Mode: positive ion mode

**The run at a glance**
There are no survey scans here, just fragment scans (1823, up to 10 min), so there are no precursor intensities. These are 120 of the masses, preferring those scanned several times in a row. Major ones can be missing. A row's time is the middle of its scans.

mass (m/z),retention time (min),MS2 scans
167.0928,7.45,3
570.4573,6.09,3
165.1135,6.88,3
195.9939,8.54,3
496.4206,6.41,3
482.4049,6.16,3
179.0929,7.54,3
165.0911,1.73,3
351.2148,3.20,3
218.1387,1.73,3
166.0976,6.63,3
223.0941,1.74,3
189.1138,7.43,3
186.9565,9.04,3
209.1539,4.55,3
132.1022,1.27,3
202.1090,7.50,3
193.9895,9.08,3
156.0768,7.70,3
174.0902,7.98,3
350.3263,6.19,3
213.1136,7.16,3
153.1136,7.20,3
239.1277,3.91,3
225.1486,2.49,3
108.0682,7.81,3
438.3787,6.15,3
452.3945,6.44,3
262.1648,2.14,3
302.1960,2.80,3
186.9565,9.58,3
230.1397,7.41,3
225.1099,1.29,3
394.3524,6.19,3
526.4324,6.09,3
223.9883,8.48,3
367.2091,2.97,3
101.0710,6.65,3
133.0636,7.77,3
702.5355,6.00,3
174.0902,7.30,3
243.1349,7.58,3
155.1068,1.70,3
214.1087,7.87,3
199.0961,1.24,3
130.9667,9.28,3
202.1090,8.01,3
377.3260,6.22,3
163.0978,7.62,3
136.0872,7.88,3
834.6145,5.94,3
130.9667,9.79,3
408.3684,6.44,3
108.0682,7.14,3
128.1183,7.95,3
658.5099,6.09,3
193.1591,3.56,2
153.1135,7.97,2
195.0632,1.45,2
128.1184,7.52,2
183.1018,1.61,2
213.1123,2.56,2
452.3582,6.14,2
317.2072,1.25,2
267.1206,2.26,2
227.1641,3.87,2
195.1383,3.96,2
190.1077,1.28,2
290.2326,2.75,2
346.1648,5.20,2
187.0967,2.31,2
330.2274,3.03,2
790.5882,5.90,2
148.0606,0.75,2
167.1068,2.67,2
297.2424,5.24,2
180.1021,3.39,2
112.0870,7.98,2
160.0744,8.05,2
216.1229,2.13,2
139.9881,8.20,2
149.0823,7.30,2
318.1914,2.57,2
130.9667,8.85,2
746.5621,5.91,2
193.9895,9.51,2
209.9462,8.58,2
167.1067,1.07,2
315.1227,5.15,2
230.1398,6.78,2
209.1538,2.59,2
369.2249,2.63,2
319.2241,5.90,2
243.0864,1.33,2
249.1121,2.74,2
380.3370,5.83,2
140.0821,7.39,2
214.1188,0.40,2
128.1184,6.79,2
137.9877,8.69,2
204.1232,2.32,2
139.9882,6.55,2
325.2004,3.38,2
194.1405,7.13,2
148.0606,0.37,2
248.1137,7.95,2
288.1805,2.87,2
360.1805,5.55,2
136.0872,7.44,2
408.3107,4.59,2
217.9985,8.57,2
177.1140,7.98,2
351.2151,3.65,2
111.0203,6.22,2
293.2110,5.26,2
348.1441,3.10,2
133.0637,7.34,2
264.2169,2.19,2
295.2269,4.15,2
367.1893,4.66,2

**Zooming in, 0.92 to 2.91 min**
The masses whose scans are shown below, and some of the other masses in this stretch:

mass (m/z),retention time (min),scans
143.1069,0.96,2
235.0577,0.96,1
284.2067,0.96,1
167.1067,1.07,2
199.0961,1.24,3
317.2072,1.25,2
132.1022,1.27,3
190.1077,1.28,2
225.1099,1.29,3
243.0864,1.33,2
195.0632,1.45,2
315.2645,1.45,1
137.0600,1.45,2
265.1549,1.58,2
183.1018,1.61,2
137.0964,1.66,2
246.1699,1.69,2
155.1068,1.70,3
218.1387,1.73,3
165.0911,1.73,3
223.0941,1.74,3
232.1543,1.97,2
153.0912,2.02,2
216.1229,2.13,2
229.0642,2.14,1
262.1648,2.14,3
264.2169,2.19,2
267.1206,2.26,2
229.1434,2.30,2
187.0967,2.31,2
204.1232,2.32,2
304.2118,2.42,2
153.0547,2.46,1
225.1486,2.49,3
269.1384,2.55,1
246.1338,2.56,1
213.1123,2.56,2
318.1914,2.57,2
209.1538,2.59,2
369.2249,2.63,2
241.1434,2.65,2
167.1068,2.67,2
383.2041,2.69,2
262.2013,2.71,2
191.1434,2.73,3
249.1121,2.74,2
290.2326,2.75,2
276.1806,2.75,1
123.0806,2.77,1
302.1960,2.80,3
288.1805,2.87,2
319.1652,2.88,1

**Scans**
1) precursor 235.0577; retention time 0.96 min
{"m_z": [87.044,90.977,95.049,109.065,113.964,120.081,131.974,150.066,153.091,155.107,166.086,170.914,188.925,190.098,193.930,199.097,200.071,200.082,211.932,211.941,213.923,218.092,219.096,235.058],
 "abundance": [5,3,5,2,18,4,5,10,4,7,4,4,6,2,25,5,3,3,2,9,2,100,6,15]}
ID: Likely inorganic or metal-containing ion. This scan alone may not settle the call. Confidence 0.78.

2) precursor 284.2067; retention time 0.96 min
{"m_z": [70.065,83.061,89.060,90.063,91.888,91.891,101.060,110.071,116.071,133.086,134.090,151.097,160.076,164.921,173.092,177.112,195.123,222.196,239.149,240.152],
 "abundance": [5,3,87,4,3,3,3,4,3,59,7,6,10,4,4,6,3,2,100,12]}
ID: [M+NH4]+ of C12H26O6; best candidate, uncertain: 3,6,9,12,15-Pentaoxaheptadecan-1-ol, CCOCCOCCOCCOCCOCCO. Confidence 0.54. Likely class: Organooxygen compounds.
Structure candidates for C12H26O6 [M+NH4]+, most likely first: 3,6,9,12,15-Pentaoxaheptadecan-1-ol, CCOCCOCCOCCOCCOCCO: 0.54 | not listed: 0.46
Annotated peaks: 89.060 = C4H9O2+ | 133.086 = C6H13O3+ | 151.097 = C6H15O4+ | 239.149 = C10H23O6+

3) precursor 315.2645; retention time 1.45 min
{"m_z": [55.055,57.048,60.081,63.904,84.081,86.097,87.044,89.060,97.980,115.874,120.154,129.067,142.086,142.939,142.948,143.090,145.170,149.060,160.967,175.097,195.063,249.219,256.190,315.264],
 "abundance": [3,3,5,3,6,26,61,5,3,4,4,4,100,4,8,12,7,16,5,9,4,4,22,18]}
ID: Best ion formula, uncertain: C17H35N2O3+. Confidence 0.58.
Annotated peaks: 60.081 = C3H10N+ | 84.081 = C5H10N+ | 86.097 = C5H12N+ | 87.044 = C4H7O2+ | 142.086 = C7H12NO2+ | 145.170 = C8H21N2+ | 149.060 = C9H9O2+ | 256.190 = C14H26NO3+ | 315.264 = precursor

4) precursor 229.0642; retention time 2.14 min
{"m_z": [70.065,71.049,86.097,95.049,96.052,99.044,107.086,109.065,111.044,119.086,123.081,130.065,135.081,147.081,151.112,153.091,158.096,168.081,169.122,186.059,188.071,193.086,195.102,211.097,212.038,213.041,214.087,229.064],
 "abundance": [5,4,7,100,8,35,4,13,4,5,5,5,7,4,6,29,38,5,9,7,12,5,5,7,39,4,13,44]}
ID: Best ion formula, uncertain: C9H13N2O3S+. Confidence 0.63.
Annotated peaks: 70.065 = C4H8N+ | 71.049 = C4H7O+ | 95.049 = C6H7O+ | 99.044 = C5H7O2+ | 107.086 = C8H11+ | 109.065 = C7H9O+ | 111.044 = C6H7O2+ | 119.086 = C9H11+ | 123.081 = C8H11O+ | 130.065 = C9H8N+ | 135.081 = C9H11O+ | 153.091 = C9H13O2+ | 186.059 = C8H12NO2S+ | 212.038 = C9H10NO3S+ | 229.064 = precursor

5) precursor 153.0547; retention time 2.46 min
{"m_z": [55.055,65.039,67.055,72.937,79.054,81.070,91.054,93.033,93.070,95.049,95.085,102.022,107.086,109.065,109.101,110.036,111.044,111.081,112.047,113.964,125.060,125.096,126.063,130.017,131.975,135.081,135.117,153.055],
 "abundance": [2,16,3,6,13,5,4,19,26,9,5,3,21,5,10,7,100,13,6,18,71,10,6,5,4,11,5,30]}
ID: Likely formula C8H8O3 ([M+H]+, ion C8H9O3+). Confidence 0.71.
Structure candidates for C8H8O3 [M+H]+, most likely first: Vanillin, COc1cc(C=O)ccc1O: 0.10 | not listed: 0.90
Annotated peaks: 65.039 = C5H5+ | 79.054 = C6H7+ | 81.070 = C6H9+ | 91.054 = C7H7+ | 93.033 = C6H5O+ | 95.049 = C6H7O+ | 109.065 = C7H9O+ | 111.044 = C6H7O2+ | 125.060 = C7H9O2+ | 153.055 = precursor

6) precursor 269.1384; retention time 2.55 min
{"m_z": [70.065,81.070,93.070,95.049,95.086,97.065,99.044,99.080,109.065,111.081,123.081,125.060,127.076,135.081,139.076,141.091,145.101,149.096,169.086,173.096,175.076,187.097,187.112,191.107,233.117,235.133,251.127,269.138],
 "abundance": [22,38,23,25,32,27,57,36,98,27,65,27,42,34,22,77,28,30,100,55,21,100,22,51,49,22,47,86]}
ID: Precursor ion composition C14H21O5+; no structure assigned.
Annotated peaks: 81.070 = C6H9+ | 93.070 = C7H9+ | 95.049 = C6H7O+ | 95.086 = C7H11+ | 97.065 = C6H9O+ | 99.044 = C5H7O2+ | 99.080 = C6H11O+ | 109.065 = C7H9O+ | 111.081 = C7H11O+ | 123.081 = C8H11O+ | 125.060 = C7H9O2+ | 127.076 = C7H11O2+ | 135.081 = C9H11O+ | 139.076 = C8H11O2+ | 141.091 = C8H13O2+ | 145.101 = C11H13+ | 149.096 = C10H13O+ | 169.086 = C9H13O3+ | 173.096 = C12H13O+ | 175.076 = C11H11O2+ | 187.097 = C9H15O4+ | 187.112 = C13H15O+ | 191.107 = C12H15O2+ | 233.117 = C14H17O3+ | 251.127 = C14H19O4+ | 269.138 = precursor

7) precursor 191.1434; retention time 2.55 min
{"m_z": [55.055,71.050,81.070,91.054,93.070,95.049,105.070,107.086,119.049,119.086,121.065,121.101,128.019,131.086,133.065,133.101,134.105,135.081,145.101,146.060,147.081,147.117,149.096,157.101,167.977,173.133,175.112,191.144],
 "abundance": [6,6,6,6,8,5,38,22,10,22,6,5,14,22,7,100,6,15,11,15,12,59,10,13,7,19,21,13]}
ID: Composition C13H19O+; not identified further. Confidence 1.00.
Annotated peaks: 55.055 = C4H7+ | 71.050 = C4H7O+ | 81.070 = C6H9+ | 91.054 = C7H7+ | 93.070 = C7H9+ | 95.049 = C6H7O+ | 105.070 = C8H9+ | 107.086 = C8H11+ | 119.049 = C8H7O+ | 119.086 = C9H11+ | 121.065 = C8H9O+ | 121.101 = C9H13+ | 131.086 = C10H11+ | 133.065 = C9H9O+ | 133.101 = C10H13+ | 135.081 = C9H11O+ | 145.101 = C11H13+ | 147.081 = C10H11O+ | 147.117 = C11H15+ | 149.096 = C10H13O+ | 157.101 = C12H13+ | 173.133 = C13H17+ | 175.112 = C12H15O+ | 191.144 = precursor

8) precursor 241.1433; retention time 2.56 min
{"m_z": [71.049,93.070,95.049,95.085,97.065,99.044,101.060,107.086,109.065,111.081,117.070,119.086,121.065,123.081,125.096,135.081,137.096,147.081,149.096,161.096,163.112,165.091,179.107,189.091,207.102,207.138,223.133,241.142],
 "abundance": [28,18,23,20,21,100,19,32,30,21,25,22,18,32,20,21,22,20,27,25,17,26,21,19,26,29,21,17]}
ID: Composition C13H21O4+; not identified further. Confidence 0.98.
Annotated peaks: 71.049 = C4H7O+ | 93.070 = C7H9+ | 95.049 = C6H7O+ | 95.085 = C7H11+ | 97.065 = C6H9O+ | 99.044 = C5H7O2+ | 101.060 = C5H9O2+ | 107.086 = C8H11+ | 109.065 = C7H9O+ | 111.081 = C7H11O+ | 117.070 = C9H9+ | 119.086 = C9H11+ | 121.065 = C8H9O+ | 123.081 = C8H11O+ | 125.096 = C8H13O+ | 135.081 = C9H11O+ | 137.096 = C9H13O+ | 147.081 = C10H11O+ | 149.096 = C10H13O+ | 161.096 = C11H13O+ | 163.112 = C11H15O+ | 165.091 = C10H13O2+ | 179.107 = C11H15O2+ | 189.091 = C12H13O2+ | 207.102 = C12H15O3+ | 223.133 = C13H19O3+ | 241.142 = precursor

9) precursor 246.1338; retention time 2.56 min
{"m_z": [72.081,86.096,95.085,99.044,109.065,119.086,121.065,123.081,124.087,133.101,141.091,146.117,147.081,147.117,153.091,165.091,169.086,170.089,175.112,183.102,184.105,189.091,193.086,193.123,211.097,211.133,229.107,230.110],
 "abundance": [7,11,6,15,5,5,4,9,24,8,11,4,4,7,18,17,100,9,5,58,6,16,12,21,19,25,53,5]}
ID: Likely formula C11H16O5 ([M+NH4]+, ion C11H20NO5+). Confidence 0.98.
Annotated peaks: 95.085 = C7H11+ | 99.044 = C5H7O2+ | 109.065 = C7H9O+ | 119.086 = C9H11+ | 123.081 = C8H11O+ | 133.101 = C10H13+ | 141.091 = C8H13O2+ | 147.081 = C10H11O+ | 153.091 = C9H13O2+ | 165.091 = C10H13O2+ | 169.086 = C9H13O3+ | 183.102 = C10H15O3+ | 193.086 = C11H13O3+ | 211.097 = C11H15O4+ | 229.107 = C11H17O5+

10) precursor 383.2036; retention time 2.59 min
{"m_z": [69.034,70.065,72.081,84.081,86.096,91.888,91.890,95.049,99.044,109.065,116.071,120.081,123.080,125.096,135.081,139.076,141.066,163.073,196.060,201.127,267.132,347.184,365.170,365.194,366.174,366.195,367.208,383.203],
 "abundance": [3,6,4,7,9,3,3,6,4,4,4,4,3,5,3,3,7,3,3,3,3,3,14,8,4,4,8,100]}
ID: Level 4: C16H26N6O5 | [M+H]+.
Annotated peaks: 69.034 = C4H5O+ | 70.065 = C4H8N+ | 72.081 = C4H10N+ | 84.081 = C5H10N+ | 86.096 = C5H12N+ | 95.049 = C6H7O+ | 99.044 = C5H7O2+ | 109.065 = C7H9O+ | 116.071 = C5H10NO2+ | 120.081 = C8H10N+ | 123.080 = C8H11O+ | 125.096 = C8H13O+ | 135.081 = C9H11O+ | 139.076 = C8H11O2+ | 141.066 = C6H9N2O2+ | 163.073 = C6H7N6+ | 196.060 = C9H10NO4+ | 267.132 = C11H17N5O3+• | 347.184 = C16H23N6O3+ | 365.170 = C16H23N5O5+• | 365.194 = C16H25N6O4+ | 383.203 = precursor

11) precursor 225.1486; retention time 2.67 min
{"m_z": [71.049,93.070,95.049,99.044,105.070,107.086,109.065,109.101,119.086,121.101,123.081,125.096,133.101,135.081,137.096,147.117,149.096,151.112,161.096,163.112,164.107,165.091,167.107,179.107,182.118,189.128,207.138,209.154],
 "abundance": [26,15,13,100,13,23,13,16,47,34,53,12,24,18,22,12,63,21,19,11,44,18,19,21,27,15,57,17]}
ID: Composition C13H21O3+; not identified further. Confidence 1.00.
Annotated peaks: 71.049 = C4H7O+ | 93.070 = C7H9+ | 95.049 = C6H7O+ | 99.044 = C5H7O2+ | 105.070 = C8H9+ | 107.086 = C8H11+ | 109.065 = C7H9O+ | 109.101 = C8H13+ | 119.086 = C9H11+ | 121.101 = C9H13+ | 123.081 = C8H11O+ | 125.096 = C8H13O+ | 133.101 = C10H13+ | 135.081 = C9H11O+ | 137.096 = C9H13O+ | 147.117 = C11H15+ | 149.096 = C10H13O+ | 151.112 = C10H15O+ | 161.096 = C11H13O+ | 163.112 = C11H15O+ | 165.091 = C10H13O2+ | 167.107 = C10H15O2+ | 179.107 = C11H15O2+ | 189.128 = C13H17O+ | 207.138 = C13H19O2+

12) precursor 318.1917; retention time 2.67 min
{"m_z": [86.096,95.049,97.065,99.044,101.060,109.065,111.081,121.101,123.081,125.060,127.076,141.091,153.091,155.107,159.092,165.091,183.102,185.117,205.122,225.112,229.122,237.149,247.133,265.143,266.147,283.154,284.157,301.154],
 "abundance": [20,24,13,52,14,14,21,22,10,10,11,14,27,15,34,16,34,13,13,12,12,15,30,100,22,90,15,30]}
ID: Likely formula C15H24O6 ([M+NH4]+, ion C15H28NO6+). Confidence 0.94.
Annotated peaks: 95.049 = C6H7O+ | 97.065 = C6H9O+ | 99.044 = C5H7O2+ | 101.060 = C5H9O2+ | 109.065 = C7H9O+ | 111.081 = C7H11O+ | 121.101 = C9H13+ | 123.081 = C8H11O+ | 125.060 = C7H9O2+ | 127.076 = C7H11O2+ | 141.091 = C8H13O2+ | 153.091 = C9H13O2+ | 155.107 = C9H15O2+ | 165.091 = C10H13O2+ | 183.102 = C10H15O3+ | 185.117 = C10H17O3+ | 205.122 = C13H17O2+ | 225.112 = C12H17O4+ | 229.122 = C15H17O2+ | 237.149 = C14H21O3+ | 247.133 = C15H19O3+ | 265.143 = C15H21O4+ | 283.154 = C15H23O5+

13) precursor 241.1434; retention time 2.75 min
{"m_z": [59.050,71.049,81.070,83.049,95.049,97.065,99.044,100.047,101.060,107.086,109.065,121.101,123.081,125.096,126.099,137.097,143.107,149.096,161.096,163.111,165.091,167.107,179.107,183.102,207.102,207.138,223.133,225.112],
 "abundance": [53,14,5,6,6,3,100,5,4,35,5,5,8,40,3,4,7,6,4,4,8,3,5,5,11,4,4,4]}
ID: Composition C13H21O4+; not identified further. Confidence 0.99.
Annotated peaks: 59.050 = C3H7O+ | 71.049 = C4H7O+ | 81.070 = C6H9+ | 83.049 = C5H7O+ | 95.049 = C6H7O+ | 99.044 = C5H7O2+ | 107.086 = C8H11+ | 109.065 = C7H9O+ | 121.101 = C9H13+ | 123.081 = C8H11O+ | 125.096 = C8H13O+ | 137.097 = C9H13O+ | 143.107 = C8H15O2+ | 149.096 = C10H13O+ | 165.091 = C10H13O2+ | 179.107 = C11H15O2+ | 183.102 = C10H15O3+ | 207.102 = C12H15O3+

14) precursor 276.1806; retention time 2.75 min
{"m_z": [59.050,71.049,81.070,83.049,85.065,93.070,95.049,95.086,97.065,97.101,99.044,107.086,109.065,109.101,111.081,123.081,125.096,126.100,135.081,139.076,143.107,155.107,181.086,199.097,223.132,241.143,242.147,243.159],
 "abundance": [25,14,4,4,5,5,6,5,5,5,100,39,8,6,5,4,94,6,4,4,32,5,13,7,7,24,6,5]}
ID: Likely formula C13H22O5 ([M+NH4]+, ion C13H26NO5+). Confidence 0.99.
Annotated peaks: 59.050 = C3H7O+ | 71.049 = C4H7O+ | 81.070 = C6H9+ | 83.049 = C5H7O+ | 85.065 = C5H9O+ | 93.070 = C7H9+ | 95.049 = C6H7O+ | 95.086 = C7H11+ | 97.065 = C6H9O+ | 97.101 = C7H13+ | 99.044 = C5H7O2+ | 107.086 = C8H11+ | 109.065 = C7H9O+ | 109.101 = C8H13+ | 111.081 = C7H11O+ | 123.081 = C8H11O+ | 125.096 = C8H13O+ | 135.081 = C9H11O+ | 139.076 = C8H11O2+ | 143.107 = C8H15O2+ | 155.107 = C9H15O2+ | 181.086 = C10H13O3+ | 199.097 = C10H15O4+ | 223.132 = C13H19O3+ | 241.143 = C13H21O4+

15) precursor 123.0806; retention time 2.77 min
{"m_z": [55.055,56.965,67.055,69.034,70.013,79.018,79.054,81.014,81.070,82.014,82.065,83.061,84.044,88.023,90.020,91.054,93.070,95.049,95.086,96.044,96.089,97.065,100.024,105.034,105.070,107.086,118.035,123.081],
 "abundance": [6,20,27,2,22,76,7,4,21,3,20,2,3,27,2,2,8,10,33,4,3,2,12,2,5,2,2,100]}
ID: Likely formula C8H10O ([M+H]+, ion C8H11O+). Confidence 0.93.
Annotated peaks: 55.055 = C4H7+ | 67.055 = C5H7+ | 79.018 = C5H3O+ | 79.054 = C6H7+ | 81.070 = C6H9+ | 93.070 = C7H9+ | 95.049 = C6H7O+ | 95.086 = C7H11+ | 105.070 = C8H9+ | 123.081 = precursor

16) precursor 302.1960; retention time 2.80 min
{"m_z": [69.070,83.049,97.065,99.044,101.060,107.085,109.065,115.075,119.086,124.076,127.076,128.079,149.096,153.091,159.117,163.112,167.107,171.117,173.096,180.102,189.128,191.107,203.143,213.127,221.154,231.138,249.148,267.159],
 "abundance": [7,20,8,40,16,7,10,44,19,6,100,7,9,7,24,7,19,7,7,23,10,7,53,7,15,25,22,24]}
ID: Likely formula C15H24O5 ([M+NH4]+, ion C15H28NO5+). Confidence 0.99.
Annotated peaks: 69.070 = C5H9+ | 83.049 = C5H7O+ | 97.065 = C6H9O+ | 99.044 = C5H7O2+ | 101.060 = C5H9O2+ | 107.085 = C8H11+ | 109.065 = C7H9O+ | 115.075 = C6H11O2+ | 119.086 = C9H11+ | 127.076 = C7H11O2+ | 149.096 = C10H13O+ | 153.091 = C9H13O2+ | 159.117 = C12H15+ | 163.112 = C11H15O+ | 167.107 = C10H15O2+ | 171.117 = C13H15+ | 173.096 = C12H13O+ | 189.128 = C13H17O+ | 191.107 = C12H15O2+ | 203.143 = C14H19O+ | 213.127 = C15H17O+ | 221.154 = C14H21O2+ | 231.138 = C15H19O2+ | 249.148 = C15H21O3+ | 267.159 = C15H23O4+

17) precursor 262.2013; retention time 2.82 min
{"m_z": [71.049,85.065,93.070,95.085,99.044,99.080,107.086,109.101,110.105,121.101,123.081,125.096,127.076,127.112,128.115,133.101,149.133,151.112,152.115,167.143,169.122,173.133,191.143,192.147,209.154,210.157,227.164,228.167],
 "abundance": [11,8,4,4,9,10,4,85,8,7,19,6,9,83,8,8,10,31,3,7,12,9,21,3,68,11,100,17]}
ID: Likely formula C13H24O4 ([M+NH4]+, ion C13H28NO4+). Confidence 0.99.
Structure candidates for C13H24O4 [M+NH4]+, most likely first: CC(=O)CCC(O)C1(C)CCC(C(C)(C)O)O1: 0.11 | not listed: 0.89
Annotated peaks: 71.049 = C4H7O+ | 85.065 = C5H9O+ | 93.070 = C7H9+ | 99.044 = C5H7O2+ | 99.080 = C6H11O+ | 107.086 = C8H11+ | 109.101 = C8H13+ | 121.101 = C9H13+ | 123.081 = C8H11O+ | 125.096 = C8H13O+ | 127.076 = C7H11O2+ | 127.112 = C8H15O+ | 133.101 = C10H13+ | 149.133 = C11H17+ | 151.112 = C10H15O+ | 167.143 = C11H19O+ | 169.122 = C10H17O2+ | 173.133 = C13H17+ | 191.143 = C13H19O+ | 209.154 = C13H21O2+ | 227.164 = C13H23O3+

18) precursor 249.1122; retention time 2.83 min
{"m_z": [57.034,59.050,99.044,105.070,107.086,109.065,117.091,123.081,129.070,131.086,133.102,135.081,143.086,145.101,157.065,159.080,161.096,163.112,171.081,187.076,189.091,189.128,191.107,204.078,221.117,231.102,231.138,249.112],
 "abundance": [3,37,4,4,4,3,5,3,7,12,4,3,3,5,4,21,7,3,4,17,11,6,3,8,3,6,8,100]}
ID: Composition C14H17O4+; not identified further. Confidence 1.00.
Annotated peaks: 57.034 = C3H5O+ | 59.050 = C3H7O+ | 99.044 = C5H7O2+ | 105.070 = C8H9+ | 107.086 = C8H11+ | 109.065 = C7H9O+ | 117.091 = C6H13O2+ | 123.081 = C8H11O+ | 129.070 = C10H9+ | 131.086 = C10H11+ | 133.102 = C10H13+ | 135.081 = C9H11O+ | 143.086 = C11H11+ | 145.101 = C11H13+ | 157.065 = C11H9O+ | 159.080 = C11H11O+ | 161.096 = C11H13O+ | 163.112 = C11H15O+ | 171.081 = C12H11O+ | 187.076 = C12H11O2+ | 189.091 = C12H13O2+ | 191.107 = C12H15O2+ | 204.078 = C12H12O3+• | 221.117 = C13H17O3+ | 231.102 = C14H15O3+ | 249.112 = precursor

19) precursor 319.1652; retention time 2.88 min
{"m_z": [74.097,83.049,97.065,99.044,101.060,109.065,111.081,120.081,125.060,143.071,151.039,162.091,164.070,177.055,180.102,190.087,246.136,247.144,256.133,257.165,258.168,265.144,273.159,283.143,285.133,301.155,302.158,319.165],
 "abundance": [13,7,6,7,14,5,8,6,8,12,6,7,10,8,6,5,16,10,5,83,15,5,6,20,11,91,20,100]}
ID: Likely formula C17H22N2O4 ([M+H]+, ion C17H23N2O4+). Confidence 0.85.
Annotated peaks: 74.097 = C4H12N+ | 83.049 = C5H7O+ | 97.065 = C6H9O+ | 99.044 = C5H7O2+ | 101.060 = C5H9O2+ | 109.065 = C7H9O+ | 111.081 = C7H11O+ | 120.081 = C8H10N+ | 125.060 = C7H9O2+ | 143.071 = C7H11O3+ | 151.039 = C8H7O3+ | 162.091 = C10H12NO+ | 164.070 = C9H10NO2+ | 177.055 = C10H9O3+ | 180.102 = C10H14NO2+ | 190.087 = C11H12NO2+ | 246.136 = C14H18N2O2+• | 247.144 = C14H19N2O2+ | 256.133 = C16H18NO2+ | 257.165 = C16H21N2O+ | 265.144 = C15H21O4+ | 283.143 = C17H19N2O2+ | 301.155 = C17H21N2O3+ | 319.165 = precursor

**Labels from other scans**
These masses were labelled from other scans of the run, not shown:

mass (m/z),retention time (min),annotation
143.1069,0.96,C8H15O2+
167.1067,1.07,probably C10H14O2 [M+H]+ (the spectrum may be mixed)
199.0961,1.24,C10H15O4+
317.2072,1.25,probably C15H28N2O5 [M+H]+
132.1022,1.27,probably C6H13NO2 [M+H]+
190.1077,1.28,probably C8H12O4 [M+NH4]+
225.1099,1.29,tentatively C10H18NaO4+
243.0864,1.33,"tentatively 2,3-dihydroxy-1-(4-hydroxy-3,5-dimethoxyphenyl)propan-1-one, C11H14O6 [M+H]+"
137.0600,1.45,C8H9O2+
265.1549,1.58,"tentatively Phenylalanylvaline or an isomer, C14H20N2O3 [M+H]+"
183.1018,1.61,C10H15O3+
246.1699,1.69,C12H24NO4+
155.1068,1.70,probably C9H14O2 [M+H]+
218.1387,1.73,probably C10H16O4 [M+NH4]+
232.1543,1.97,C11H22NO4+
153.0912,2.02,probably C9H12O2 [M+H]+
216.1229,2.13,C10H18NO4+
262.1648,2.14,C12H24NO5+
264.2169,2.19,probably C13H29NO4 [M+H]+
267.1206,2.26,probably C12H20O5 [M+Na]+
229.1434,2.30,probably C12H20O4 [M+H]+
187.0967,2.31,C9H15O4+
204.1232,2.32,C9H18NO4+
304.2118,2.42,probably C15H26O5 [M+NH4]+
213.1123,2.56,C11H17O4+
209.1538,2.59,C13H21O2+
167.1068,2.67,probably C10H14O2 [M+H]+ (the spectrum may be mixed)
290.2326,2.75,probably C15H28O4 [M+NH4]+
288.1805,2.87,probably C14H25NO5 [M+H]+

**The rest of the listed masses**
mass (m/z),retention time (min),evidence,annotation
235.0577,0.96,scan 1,probably an inorganic or metal-containing ion
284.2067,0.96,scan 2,"tentatively 3,6,9,12,15-Pentaoxaheptadecan-1-ol, C12H26O6 [M+NH4]+, usually a lab contaminant"
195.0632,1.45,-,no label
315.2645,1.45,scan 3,tentatively C17H35N2O3+
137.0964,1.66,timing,probably [M+H-H2O]+ of the molecule that gives 155.1068 (C9H14O2)
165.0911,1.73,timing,probably [M+H-2H2O]+ of the molecule that gives 218.1387 (C10H16O4)
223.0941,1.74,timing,probably [M+Na]+ of the molecule that gives 218.1387 (C10H16O4)
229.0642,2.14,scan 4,tentatively C9H13N2O3S+
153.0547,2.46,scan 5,probably C8H8O3 [M+H]+
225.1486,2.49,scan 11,C13H21O3+
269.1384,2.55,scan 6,C14H21O5+
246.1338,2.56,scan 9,probably C11H16O5 [M+NH4]+
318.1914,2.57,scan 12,probably C15H24O6 [M+NH4]+
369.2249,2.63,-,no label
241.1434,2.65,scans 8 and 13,C13H21O4+
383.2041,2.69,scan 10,probably C16H26N6O5 [M+H]+
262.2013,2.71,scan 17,probably C13H24O4 [M+NH4]+
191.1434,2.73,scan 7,C13H19O+
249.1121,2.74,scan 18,C14H17O4+
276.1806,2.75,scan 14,probably C13H22O5 [M+NH4]+
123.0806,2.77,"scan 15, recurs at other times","probably C8H10O [M+H]+ (perhaps background, or a peak's tail)"
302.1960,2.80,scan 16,probably C15H24O5 [M+NH4]+
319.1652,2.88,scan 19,probably C17H22N2O4 [M+H]+

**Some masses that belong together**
- At 1.70 min, 2 masses probably come from one molecule, C9H14O2: 155.1068 [M+H]+ and 137.0964 [M+H-H2O]+.
- At 1.73 min, 3 masses probably come from one molecule, C10H16O4: 218.1387 [M+NH4]+, 223.0941 [M+Na]+ and 165.0911 [M+H-2H2O]+.